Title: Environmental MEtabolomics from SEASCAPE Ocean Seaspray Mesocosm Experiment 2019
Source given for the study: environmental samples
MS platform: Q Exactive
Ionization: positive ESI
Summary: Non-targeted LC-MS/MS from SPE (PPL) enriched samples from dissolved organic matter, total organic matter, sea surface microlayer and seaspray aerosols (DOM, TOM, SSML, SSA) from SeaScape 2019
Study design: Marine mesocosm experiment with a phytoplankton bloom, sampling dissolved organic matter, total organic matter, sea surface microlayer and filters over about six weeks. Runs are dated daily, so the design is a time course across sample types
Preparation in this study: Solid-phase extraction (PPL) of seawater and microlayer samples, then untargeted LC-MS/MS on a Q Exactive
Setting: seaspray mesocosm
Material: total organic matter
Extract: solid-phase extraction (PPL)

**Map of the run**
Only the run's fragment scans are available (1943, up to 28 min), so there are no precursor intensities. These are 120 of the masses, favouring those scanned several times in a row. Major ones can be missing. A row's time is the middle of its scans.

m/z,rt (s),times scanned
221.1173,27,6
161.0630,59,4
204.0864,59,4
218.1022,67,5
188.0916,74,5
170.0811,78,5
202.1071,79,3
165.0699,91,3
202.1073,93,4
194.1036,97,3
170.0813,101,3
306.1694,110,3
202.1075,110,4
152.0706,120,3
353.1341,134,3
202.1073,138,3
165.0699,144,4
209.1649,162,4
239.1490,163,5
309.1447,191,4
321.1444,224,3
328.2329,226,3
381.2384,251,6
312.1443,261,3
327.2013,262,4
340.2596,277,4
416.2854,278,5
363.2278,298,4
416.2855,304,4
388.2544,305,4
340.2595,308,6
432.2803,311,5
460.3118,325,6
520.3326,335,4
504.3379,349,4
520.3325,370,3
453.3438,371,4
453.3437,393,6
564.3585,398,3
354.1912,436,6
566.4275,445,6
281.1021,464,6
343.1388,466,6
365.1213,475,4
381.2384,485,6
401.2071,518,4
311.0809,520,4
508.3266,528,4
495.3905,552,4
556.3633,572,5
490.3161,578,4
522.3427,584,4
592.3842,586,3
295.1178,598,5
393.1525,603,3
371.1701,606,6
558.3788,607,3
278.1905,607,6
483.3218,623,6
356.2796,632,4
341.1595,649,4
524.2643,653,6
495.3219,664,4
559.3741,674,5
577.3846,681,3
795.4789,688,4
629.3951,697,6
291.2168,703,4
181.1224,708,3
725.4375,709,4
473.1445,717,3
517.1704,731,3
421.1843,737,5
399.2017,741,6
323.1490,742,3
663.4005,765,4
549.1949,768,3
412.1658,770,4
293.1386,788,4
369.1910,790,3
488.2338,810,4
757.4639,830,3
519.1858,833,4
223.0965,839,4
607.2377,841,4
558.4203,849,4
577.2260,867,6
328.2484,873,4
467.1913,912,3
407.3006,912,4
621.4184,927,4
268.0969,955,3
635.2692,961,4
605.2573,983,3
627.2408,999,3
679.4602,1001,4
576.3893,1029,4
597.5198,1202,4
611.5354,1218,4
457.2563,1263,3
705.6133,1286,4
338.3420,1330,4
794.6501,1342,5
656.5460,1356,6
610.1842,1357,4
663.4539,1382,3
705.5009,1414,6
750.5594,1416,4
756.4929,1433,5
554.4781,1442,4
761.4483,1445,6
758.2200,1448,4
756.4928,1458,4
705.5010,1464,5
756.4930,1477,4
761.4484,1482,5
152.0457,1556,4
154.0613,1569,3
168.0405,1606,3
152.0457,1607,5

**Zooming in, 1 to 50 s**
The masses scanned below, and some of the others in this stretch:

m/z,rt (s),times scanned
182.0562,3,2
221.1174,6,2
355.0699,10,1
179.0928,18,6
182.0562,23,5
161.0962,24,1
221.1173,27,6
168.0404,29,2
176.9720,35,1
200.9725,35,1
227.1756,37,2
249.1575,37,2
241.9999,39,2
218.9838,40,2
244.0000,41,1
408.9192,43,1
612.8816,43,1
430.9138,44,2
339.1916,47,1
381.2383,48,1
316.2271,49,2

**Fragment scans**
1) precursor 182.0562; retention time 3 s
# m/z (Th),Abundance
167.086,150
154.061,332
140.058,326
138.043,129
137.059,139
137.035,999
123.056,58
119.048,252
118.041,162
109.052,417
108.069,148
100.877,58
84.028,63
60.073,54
C7H8N3O3+; most likely C7H7N3O3 as [M+H]+. No structure assigned.
Candidates for C7H7N3O3 [M+H]+, with the chance of each:
- N-(4-nitroanilino)formamide, O=CNNc1ccc([N+](=O)[O-])cc1, p=0.05
- N-(2-nitroanilino)formamide, O=CNNc1ccccc1[N+](=O)[O-], p=0.05
- not listed, p=0.90

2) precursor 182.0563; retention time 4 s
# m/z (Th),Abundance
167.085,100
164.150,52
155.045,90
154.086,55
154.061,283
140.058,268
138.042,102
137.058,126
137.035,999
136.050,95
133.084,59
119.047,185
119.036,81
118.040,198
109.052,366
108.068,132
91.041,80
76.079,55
C7H8N3O3+; most likely C7H7N3O3 as [M+H]+. No structure assigned.
Candidates for C7H7N3O3 [M+H]+, with the chance of each:
- N-(4-nitroanilino)formamide, O=CNNc1ccc([N+](=O)[O-])cc1, p=0.05
- N-(2-nitroanilino)formamide, O=CNNc1ccccc1[N+](=O)[O-], p=0.05
- not listed, p=0.90

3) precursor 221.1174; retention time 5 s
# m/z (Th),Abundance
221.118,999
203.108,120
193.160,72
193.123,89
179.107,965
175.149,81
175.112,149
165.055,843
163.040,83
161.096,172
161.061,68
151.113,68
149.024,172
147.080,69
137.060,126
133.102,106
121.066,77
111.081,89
C13H17O3+; most likely C13H16O3 as [M+H]+. No structure assigned.

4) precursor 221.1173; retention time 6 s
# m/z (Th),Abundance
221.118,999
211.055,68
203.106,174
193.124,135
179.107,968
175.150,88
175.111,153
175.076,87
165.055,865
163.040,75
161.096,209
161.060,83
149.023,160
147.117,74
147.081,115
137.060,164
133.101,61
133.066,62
Peaks explained: 203.106 C13H15O2+, 179.107 C11H15O2+, 165.055 C9H9O3+, 161.096 C11H13O+. The ion is C13H17O3+.

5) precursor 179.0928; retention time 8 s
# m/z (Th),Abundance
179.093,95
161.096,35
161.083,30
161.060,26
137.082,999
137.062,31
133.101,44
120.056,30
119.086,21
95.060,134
C8H11N4O+; most likely C8H10N4O as [M+H]+. No structure assigned.

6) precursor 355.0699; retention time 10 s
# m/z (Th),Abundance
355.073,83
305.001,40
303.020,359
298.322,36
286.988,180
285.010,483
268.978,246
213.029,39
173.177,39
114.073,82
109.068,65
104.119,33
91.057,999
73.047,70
Likely siloxane background ion. This scan alone may not settle the call.

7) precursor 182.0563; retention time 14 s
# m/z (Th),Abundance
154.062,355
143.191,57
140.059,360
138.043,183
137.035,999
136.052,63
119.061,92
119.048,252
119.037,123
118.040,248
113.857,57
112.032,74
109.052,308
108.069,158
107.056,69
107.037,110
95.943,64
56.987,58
C7H8N3O3+; most likely C7H7N3O3 as [M+H]+. No structure assigned.
Candidates for C7H7N3O3 [M+H]+, with the chance of each:
- N-(4-nitroanilino)formamide, O=CNNc1ccc([N+](=O)[O-])cc1, p=0.05
- N-(2-nitroanilino)formamide, O=CNNc1ccccc1[N+](=O)[O-], p=0.05
- not listed, p=0.90

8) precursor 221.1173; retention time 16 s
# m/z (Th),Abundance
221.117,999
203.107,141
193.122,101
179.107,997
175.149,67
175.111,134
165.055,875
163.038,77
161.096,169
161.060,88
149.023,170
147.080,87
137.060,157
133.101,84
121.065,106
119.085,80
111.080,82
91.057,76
Fragments: 203.107 C13H15O2+, 179.107 C11H15O2+, 165.055 C9H9O3+, 161.096 C11H13O+, 149.023 C8H5O3+, 137.060 C8H9O2+. The ion is C13H17O3+.

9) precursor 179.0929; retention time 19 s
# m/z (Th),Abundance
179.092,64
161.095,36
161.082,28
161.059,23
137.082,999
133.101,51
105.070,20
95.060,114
The ion is C8H11N4O+.

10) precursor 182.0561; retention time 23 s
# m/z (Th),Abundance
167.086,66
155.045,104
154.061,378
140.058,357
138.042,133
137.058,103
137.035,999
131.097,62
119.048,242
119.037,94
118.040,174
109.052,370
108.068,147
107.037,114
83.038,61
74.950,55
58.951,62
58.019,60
C7H8N3O3+; most likely C7H7N3O3 as [M+H]+. No structure assigned.
Candidates for C7H7N3O3 [M+H]+, with the chance of each:
- N-(4-nitroanilino)formamide, O=CNNc1ccc([N+](=O)[O-])cc1, p=0.05
- N-(2-nitroanilino)formamide, O=CNNc1ccccc1[N+](=O)[O-], p=0.05
- not listed, p=0.90

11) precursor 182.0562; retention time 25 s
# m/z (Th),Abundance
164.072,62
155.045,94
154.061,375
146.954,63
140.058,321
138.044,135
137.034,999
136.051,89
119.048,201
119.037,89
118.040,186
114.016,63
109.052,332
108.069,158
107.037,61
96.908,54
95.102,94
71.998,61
C7H8N3O3+; most likely C7H7N3O3 as [M+H]+. No structure assigned.
Candidates for C7H7N3O3 [M+H]+, with the chance of each:
- N-(4-nitroanilino)formamide, O=CNNc1ccc([N+](=O)[O-])cc1, p=0.05
- N-(2-nitroanilino)formamide, O=CNNc1ccccc1[N+](=O)[O-], p=0.05
- not listed, p=0.90

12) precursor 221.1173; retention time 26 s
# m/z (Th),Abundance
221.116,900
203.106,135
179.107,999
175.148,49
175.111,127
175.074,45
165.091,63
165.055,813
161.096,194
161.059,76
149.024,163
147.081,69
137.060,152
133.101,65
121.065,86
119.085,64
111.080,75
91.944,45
The ion is C13H17O3+.

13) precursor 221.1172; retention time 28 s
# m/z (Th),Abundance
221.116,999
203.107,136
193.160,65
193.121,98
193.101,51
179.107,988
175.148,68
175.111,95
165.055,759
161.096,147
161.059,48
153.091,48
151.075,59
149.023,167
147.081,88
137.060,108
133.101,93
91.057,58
The ion is C13H17O3+.

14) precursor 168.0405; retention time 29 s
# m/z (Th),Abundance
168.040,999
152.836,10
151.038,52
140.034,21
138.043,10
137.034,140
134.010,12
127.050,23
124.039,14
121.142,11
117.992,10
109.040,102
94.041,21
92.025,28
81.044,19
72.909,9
Level 4: C6H5N3O3 | [M+H]+.

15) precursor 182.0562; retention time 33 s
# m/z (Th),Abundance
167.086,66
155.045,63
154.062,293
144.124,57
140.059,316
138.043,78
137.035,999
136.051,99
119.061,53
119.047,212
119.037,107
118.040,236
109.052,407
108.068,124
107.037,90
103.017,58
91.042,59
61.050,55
Assigned ions: 154.062 C6H8N3O2+, 137.035 C6H5N2O2+, 136.051 C6H6N3O+, 118.040 C6H4N3+. C7H8N3O3+; most likely C7H7N3O3 as [M+H]+. No structure assigned.
Candidates for C7H7N3O3 [M+H]+, with the chance of each:
- N-(4-nitroanilino)formamide, O=CNNc1ccc([N+](=O)[O-])cc1, p=0.05
- N-(2-nitroanilino)formamide, O=CNNc1ccccc1[N+](=O)[O-], p=0.05
- not listed, p=0.90

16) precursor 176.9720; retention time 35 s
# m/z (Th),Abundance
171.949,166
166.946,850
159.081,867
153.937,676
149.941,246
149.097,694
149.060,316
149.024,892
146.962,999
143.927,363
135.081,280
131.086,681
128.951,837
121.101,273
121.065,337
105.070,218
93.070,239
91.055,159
Likely inorganic or metal-containing ion. This scan alone may not settle the call.

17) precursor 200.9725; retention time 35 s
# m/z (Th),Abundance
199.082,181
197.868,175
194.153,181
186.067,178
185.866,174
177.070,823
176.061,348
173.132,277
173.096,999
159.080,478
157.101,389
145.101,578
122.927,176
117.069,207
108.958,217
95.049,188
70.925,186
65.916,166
Likely inorganic or metal-containing ion. This scan alone may not settle the call.

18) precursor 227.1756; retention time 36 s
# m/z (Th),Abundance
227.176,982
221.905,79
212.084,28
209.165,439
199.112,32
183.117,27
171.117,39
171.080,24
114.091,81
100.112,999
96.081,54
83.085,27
Assigned ions: 209.165 C12H21N2O+, 114.091 C6H12NO+, 100.112 C6H14N+, 96.081 C6H10N+. C12H23N2O2+; most likely C12H22N2O2 as [M+H]+. No structure assigned.
Candidates for C12H22N2O2 [M+H]+, with the chance of each:
- 1,8-diazacyclotetradecane-2,7-dione, O=C1CCCCC(=O)NCCCCCCN1, p=0.44
- not listed, p=0.56

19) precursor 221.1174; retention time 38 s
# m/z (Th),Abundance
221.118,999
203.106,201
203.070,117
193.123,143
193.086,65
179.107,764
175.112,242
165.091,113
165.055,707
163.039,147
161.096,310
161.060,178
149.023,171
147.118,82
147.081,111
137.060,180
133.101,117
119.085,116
The ion is C13H17O3+.

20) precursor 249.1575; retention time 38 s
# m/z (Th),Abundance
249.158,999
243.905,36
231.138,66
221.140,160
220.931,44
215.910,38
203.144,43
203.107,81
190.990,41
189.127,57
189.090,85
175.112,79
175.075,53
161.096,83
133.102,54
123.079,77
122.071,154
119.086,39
The ion is C12H22N2NaO2+. Another ion of the same compound would help confirm this.

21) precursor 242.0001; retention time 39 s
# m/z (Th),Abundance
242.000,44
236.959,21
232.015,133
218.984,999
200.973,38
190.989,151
Likely inorganic or metal-containing ion.

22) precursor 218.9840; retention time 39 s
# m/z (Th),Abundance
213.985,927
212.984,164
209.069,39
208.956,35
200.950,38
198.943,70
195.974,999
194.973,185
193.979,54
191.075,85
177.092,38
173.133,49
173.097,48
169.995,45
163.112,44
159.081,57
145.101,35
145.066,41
Likely inorganic or metal-containing ion.

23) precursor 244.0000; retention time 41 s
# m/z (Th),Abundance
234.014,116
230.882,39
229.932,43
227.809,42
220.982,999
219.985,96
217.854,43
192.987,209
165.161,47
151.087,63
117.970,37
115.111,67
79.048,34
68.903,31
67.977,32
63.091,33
Likely inorganic or metal-containing ion.

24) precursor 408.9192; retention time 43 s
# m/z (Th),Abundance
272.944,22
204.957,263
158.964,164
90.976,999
Likely inorganic or metal-containing ion.

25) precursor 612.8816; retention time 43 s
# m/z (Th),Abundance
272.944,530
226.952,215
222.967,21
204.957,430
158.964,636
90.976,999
Likely inorganic or metal-containing ion.

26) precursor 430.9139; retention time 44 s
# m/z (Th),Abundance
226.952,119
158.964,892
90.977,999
Likely salt cluster ion.

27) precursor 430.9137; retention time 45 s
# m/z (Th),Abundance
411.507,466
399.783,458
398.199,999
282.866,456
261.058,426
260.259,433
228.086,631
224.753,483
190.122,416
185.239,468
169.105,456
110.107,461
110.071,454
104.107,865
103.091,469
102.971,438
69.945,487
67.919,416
Likely salt cluster ion. This scan alone may not settle the call.

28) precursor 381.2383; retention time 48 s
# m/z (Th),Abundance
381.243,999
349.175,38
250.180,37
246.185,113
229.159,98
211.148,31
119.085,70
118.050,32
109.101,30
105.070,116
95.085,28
Ranked ion formulas (unconfirmed): C20H33N2O5+, score 0.90. The first would be C20H32N2O5 as [M+H]+. Low-mass fragments fit 119.085 C9H11+, 118.050 C4H8NO3+, 109.101 C8H13+, 105.070 C8H9+, 95.085 C7H11+.

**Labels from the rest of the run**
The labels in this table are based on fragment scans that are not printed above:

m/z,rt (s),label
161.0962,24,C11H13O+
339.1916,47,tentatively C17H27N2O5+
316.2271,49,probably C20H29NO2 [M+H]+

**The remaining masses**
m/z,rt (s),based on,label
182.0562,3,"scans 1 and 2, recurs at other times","probably C7H7N3O3 [M+H]+ (perhaps background, or a peak's tail)"
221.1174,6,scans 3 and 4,probably C13H16O3 [M+H]+
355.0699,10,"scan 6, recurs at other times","probably a siloxane background ion (perhaps background, or a peak's tail)"
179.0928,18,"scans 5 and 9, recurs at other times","probably C8H10N4O [M+H]+ (perhaps background, or a peak's tail)"
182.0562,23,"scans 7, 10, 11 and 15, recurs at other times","probably C7H7N3O3 [M+H]+ (perhaps background, or a peak's tail)"
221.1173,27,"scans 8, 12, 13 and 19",C13H17O3+
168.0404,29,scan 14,probably C6H5N3O3 [M+H]+
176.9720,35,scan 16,probably an inorganic or metal-containing ion
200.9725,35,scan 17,probably an inorganic or metal-containing ion
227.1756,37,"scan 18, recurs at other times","probably C12H22N2O2 [M+H]+ (perhaps background, or a peak's tail)"
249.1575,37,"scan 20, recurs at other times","probably C12H22N2NaO2+ (perhaps background, or a peak's tail)"
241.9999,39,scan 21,probably an inorganic or metal-containing ion
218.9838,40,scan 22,probably an inorganic or metal-containing ion
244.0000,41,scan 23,probably an inorganic or metal-containing ion
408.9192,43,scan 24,probably an inorganic or metal-containing ion
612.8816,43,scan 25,probably an inorganic or metal-containing ion
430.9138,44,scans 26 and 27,probably a salt cluster ion
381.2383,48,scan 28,not assigned